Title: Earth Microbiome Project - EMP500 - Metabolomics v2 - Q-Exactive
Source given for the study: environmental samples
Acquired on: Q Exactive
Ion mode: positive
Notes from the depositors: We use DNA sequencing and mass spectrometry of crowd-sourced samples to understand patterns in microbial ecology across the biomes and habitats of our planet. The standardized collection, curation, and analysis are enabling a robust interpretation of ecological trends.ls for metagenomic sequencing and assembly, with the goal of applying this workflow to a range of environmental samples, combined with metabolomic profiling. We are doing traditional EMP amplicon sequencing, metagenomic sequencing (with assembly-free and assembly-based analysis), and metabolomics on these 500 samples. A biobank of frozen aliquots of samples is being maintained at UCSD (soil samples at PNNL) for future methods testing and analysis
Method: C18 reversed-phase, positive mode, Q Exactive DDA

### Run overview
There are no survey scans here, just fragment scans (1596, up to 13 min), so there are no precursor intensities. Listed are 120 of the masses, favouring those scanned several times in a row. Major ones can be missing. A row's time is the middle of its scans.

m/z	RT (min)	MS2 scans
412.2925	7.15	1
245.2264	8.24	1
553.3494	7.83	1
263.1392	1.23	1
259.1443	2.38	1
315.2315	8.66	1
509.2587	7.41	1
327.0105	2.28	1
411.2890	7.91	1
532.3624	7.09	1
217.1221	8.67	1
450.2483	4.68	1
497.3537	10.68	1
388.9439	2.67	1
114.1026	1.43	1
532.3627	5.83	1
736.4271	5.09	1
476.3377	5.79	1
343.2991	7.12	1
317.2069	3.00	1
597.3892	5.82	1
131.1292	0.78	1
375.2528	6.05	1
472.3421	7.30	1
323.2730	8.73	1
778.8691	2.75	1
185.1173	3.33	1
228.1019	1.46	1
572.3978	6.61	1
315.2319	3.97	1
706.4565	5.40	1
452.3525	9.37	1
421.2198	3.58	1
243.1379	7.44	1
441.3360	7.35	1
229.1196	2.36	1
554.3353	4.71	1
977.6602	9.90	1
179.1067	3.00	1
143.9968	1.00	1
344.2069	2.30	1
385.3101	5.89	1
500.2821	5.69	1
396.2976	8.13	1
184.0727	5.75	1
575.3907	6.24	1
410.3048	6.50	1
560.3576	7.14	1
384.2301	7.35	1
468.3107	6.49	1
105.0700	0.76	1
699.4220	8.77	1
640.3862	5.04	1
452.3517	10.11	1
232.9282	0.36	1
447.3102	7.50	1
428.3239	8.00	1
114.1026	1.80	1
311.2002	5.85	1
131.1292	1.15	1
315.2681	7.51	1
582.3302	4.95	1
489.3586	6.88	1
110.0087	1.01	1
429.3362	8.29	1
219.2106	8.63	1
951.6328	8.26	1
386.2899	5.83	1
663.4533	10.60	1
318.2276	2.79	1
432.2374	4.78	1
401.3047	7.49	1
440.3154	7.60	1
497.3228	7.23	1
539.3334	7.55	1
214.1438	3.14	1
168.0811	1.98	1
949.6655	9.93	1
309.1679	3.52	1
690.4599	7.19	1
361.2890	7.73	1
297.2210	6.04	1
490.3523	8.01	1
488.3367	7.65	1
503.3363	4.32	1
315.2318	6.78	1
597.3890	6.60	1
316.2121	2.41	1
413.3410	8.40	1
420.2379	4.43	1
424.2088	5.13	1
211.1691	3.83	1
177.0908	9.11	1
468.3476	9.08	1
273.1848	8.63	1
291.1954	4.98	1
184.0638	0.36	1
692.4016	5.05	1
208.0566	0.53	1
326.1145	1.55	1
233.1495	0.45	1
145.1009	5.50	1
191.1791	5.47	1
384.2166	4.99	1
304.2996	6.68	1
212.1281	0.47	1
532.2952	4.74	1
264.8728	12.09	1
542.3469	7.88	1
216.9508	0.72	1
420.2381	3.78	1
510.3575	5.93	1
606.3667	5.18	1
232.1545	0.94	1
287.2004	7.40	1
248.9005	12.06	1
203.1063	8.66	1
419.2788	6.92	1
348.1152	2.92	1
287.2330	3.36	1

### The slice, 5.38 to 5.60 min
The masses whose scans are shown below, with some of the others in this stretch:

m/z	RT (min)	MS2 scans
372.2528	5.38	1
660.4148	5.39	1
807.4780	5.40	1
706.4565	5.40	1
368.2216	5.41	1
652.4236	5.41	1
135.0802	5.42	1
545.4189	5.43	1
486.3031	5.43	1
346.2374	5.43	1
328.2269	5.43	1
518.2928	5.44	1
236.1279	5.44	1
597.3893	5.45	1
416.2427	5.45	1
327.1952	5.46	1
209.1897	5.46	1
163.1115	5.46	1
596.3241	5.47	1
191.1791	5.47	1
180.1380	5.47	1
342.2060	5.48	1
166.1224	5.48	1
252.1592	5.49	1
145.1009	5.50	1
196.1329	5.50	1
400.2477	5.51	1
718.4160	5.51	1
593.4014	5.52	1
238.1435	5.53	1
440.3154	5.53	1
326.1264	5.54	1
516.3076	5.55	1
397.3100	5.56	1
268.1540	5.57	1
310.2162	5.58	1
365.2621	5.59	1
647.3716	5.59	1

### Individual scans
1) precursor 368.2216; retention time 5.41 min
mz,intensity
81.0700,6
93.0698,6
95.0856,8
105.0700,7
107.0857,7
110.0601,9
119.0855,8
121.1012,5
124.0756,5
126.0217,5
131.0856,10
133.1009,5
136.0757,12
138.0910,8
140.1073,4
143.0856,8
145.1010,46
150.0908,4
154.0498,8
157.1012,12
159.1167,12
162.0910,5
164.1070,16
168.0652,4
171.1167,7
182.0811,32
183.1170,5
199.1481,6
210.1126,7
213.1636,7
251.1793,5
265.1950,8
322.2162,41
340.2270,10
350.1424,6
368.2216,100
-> Assigned ions: 322.2162 C22H28NO+, 145.1010 C11H13+. Composition C23H30NO3+; not identified further.

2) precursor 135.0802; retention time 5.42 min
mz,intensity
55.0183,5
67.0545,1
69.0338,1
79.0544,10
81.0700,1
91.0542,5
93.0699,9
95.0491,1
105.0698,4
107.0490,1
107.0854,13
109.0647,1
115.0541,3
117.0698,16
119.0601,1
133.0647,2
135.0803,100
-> Fragments: 117.0698 C9H9+, 107.0854 C8H11+, 93.0699 C7H9+, 91.0542 C7H7+, 79.0544 C6H7+, 55.0183 C3H3O+. Composition C9H11O+; not identified further.

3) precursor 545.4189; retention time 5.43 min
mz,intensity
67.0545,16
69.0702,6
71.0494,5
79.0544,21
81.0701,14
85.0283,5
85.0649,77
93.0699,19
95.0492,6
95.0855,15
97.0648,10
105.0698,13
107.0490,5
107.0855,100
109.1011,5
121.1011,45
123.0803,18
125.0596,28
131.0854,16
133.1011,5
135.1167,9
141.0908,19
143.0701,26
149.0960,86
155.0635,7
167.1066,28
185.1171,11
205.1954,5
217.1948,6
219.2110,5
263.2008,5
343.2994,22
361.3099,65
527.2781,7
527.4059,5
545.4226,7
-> Assigned product ions: 361.3099 C24H41O2+, 149.0960 C10H13O+, 107.0855 C8H11+, 85.0649 C5H9O+. Best ion formula, uncertain: C34H57O5+.

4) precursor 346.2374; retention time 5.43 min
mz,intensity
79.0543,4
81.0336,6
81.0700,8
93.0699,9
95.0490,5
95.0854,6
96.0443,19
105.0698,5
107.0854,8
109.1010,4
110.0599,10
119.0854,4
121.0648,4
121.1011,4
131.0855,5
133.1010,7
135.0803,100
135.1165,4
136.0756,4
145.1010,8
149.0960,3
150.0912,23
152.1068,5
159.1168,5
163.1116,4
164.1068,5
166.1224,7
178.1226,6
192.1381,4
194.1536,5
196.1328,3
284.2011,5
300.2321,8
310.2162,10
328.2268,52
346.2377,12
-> Fragments: 328.2268 C21H30NO2+, 135.0803 C9H11O+. Ion C21H32NO3+, likely [M+H]+ of C21H31NO3; structure open.

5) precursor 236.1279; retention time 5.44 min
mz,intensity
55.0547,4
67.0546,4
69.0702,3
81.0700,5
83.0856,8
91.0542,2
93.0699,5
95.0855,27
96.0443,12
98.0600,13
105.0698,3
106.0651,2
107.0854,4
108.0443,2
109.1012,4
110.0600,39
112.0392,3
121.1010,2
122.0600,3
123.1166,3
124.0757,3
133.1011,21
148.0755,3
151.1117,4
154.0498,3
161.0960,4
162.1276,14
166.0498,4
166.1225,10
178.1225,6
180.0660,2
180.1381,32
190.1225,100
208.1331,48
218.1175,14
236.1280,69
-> Assigned ions: 208.1331 C12H18NO2+, 190.1225 C12H16NO+, 110.0600 C6H8NO+. Composition C13H18NO3+; not identified further.

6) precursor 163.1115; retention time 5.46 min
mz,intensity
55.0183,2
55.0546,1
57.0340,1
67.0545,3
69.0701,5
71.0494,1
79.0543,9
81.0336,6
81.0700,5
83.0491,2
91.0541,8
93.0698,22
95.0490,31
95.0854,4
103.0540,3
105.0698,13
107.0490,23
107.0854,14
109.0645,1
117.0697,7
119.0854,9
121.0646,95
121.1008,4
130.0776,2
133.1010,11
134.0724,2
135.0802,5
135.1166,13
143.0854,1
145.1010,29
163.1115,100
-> Assigned ions: 145.1010 C11H13+, 121.0646 C8H9O+, 107.0490 C7H7O+, 95.0490 C6H7O+. Composition C11H15O+; not identified further.

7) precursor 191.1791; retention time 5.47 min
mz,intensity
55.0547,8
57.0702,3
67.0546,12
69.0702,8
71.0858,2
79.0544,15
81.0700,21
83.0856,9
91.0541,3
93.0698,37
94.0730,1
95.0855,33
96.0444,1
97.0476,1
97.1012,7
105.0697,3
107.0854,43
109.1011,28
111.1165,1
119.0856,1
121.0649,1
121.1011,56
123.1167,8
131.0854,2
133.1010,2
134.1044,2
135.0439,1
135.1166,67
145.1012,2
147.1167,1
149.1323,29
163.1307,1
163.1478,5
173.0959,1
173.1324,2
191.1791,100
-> Composition C14H23+; not identified further.

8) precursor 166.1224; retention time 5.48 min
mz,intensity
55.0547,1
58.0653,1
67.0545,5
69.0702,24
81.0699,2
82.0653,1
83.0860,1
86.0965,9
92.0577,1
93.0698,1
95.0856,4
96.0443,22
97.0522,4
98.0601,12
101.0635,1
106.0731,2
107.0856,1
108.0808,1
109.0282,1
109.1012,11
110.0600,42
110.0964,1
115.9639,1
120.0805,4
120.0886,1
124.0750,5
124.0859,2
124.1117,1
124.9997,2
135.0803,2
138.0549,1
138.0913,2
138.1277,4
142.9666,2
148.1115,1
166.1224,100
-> Assigned ions: 110.0600 C6H8NO+, 109.1012 C8H13+, 98.0601 C5H8NO+, 96.0443 C5H6NO+, 86.0965 C5H12N+, 69.0702 C5H9+. Composition C10H16NO+; not identified further.

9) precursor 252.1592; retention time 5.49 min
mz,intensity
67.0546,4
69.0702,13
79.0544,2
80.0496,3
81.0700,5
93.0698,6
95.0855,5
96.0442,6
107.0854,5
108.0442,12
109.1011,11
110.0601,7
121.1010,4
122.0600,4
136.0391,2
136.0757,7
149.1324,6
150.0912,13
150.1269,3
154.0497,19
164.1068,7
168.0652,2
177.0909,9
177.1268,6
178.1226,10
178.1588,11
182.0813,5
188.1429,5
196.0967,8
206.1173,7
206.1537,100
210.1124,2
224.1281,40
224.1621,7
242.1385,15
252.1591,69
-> Assigned ions: 224.1281 C12H18NO3+, 206.1537 C13H20NO+, 154.0497 C7H8NO3+, 150.0912 C9H12NO+. Composition C14H22NO3+; not identified further.

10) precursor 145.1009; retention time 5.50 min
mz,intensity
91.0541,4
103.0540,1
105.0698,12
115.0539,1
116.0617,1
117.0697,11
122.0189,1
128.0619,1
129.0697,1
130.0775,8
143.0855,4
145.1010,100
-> Peaks explained: 117.0697 C9H9+, 105.0698 C8H9+, 91.0541 C7H7+. Composition C11H13+; not identified further.

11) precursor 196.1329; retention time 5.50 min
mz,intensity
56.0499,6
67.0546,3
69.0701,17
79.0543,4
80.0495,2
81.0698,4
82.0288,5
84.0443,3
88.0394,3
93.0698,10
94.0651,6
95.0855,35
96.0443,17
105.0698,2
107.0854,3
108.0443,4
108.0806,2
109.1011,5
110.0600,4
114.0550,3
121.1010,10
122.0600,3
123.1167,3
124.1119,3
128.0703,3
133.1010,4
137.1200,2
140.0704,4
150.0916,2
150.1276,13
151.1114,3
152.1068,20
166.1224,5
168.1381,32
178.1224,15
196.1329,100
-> Assigned product ions: 168.1381 C10H18NO+, 152.1068 C9H14NO+, 95.0855 C7H11+. Composition C11H18NO2+; not identified further.

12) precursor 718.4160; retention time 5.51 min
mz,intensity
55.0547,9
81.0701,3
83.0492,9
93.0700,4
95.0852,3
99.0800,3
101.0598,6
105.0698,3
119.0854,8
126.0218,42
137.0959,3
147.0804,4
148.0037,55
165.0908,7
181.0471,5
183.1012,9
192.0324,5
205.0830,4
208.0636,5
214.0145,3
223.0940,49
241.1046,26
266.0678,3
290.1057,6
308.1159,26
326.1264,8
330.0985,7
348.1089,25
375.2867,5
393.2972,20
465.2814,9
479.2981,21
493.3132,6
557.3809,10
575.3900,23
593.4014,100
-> Low-mass fragments fit 119.0854 C9H11+, 101.0598 C5H9O2+, 83.0492 C5H7O+, 55.0547 C4H7+.

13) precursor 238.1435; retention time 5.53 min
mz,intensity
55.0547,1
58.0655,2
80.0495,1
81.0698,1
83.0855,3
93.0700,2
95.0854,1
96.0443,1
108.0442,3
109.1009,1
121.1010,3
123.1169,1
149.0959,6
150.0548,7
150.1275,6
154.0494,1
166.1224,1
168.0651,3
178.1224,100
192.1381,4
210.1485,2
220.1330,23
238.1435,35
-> Peaks explained: 220.1330 C13H18NO2+, 178.1224 C11H16NO+, 150.0548 C8H8NO2+. Composition C13H20NO3+; not identified further.

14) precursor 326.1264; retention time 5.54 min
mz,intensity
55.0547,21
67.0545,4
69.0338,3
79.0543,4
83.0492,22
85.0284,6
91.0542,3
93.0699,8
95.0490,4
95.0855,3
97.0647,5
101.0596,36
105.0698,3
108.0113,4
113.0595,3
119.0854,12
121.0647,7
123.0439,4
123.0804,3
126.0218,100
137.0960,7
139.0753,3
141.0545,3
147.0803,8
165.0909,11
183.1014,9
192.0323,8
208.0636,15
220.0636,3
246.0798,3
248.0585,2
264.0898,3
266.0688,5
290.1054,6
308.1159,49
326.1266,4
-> Peaks explained: 308.1159 C12H22NO6S+, 126.0218 C2H8NO3S+. Composition C12H24NO7S+; not identified further. Likely class: Fatty Acyls.

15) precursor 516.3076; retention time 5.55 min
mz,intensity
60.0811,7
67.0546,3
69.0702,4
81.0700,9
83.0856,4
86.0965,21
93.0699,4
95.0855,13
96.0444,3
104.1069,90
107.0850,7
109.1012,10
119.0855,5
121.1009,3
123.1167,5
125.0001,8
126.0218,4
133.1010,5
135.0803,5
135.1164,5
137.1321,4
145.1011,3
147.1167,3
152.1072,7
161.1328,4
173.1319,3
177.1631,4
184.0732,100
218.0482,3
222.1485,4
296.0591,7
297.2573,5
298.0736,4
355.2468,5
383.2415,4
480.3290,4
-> Fragments: 184.0732 C5H15NO4P+, 109.1012 C8H13+, 104.1069 C5H14NO+, 95.0855 C7H11+, 86.0965 C5H12N+, 81.0700 C6H9+. lysophosphatidylcholine; LPC 18:4; C26H46NO7P; [M+H]+.

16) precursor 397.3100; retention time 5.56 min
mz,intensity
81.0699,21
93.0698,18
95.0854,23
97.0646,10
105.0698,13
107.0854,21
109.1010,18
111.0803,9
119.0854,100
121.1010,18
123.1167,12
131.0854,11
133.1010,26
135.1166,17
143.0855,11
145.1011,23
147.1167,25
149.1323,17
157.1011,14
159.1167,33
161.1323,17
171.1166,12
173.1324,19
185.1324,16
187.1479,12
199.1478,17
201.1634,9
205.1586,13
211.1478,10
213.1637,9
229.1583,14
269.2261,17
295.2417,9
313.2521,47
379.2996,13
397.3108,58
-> Fragment formulas: 313.2521 C22H33O+, 119.0854 C9H11+. Composition C27H41O2+; not identified further.

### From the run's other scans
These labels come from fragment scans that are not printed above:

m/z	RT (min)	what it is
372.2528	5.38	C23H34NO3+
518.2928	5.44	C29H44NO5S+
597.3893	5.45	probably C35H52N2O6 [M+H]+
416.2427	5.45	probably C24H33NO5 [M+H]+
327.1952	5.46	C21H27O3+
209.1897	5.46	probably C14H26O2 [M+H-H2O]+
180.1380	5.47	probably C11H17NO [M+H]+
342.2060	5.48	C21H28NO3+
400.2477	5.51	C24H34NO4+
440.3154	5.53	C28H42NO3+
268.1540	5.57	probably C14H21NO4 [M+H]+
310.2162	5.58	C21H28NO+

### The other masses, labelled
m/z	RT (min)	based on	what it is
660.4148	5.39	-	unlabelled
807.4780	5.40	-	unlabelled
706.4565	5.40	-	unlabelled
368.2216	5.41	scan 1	C23H30NO3+
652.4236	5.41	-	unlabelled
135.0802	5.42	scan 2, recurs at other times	C9H11O+ (perhaps background, or a peak's tail)
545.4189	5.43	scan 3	tentatively C34H57O5+
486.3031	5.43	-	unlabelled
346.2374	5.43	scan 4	probably C21H31NO3 [M+H]+
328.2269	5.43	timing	probably [M+H-H2O]+ of the molecule that gives 346.2374 (C21H31NO3)
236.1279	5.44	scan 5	C13H18NO3+
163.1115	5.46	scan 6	C11H15O+
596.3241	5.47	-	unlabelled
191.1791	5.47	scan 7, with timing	probably [M+H-2H2O]+ of the molecule that gives 209.1897 (C14H26O2)
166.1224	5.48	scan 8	C10H16NO+
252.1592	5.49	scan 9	C14H22NO3+
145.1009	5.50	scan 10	C11H13+
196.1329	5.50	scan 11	C11H18NO2+
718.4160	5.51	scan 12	unlabelled
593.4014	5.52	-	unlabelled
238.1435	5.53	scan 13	C13H20NO3+
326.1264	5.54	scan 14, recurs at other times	C12H24NO7S+ (perhaps background, or a peak's tail)
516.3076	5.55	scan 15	LPC 18:4, C26H46NO7P [M+H]+
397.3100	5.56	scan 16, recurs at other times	C27H41O2+ (perhaps background, or a peak's tail)
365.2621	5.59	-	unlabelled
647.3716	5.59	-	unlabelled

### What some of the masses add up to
- At 5.43 min, 2 masses probably come from one molecule, C21H31NO3: 346.2374 [M+H]+ and 328.2269 [M+H-H2O]+.
- At 5.46 min, 2 masses probably come from one molecule, C14H26O2: 209.1897 [M+H-H2O]+ and 191.1791 [M+H-2H2O]+.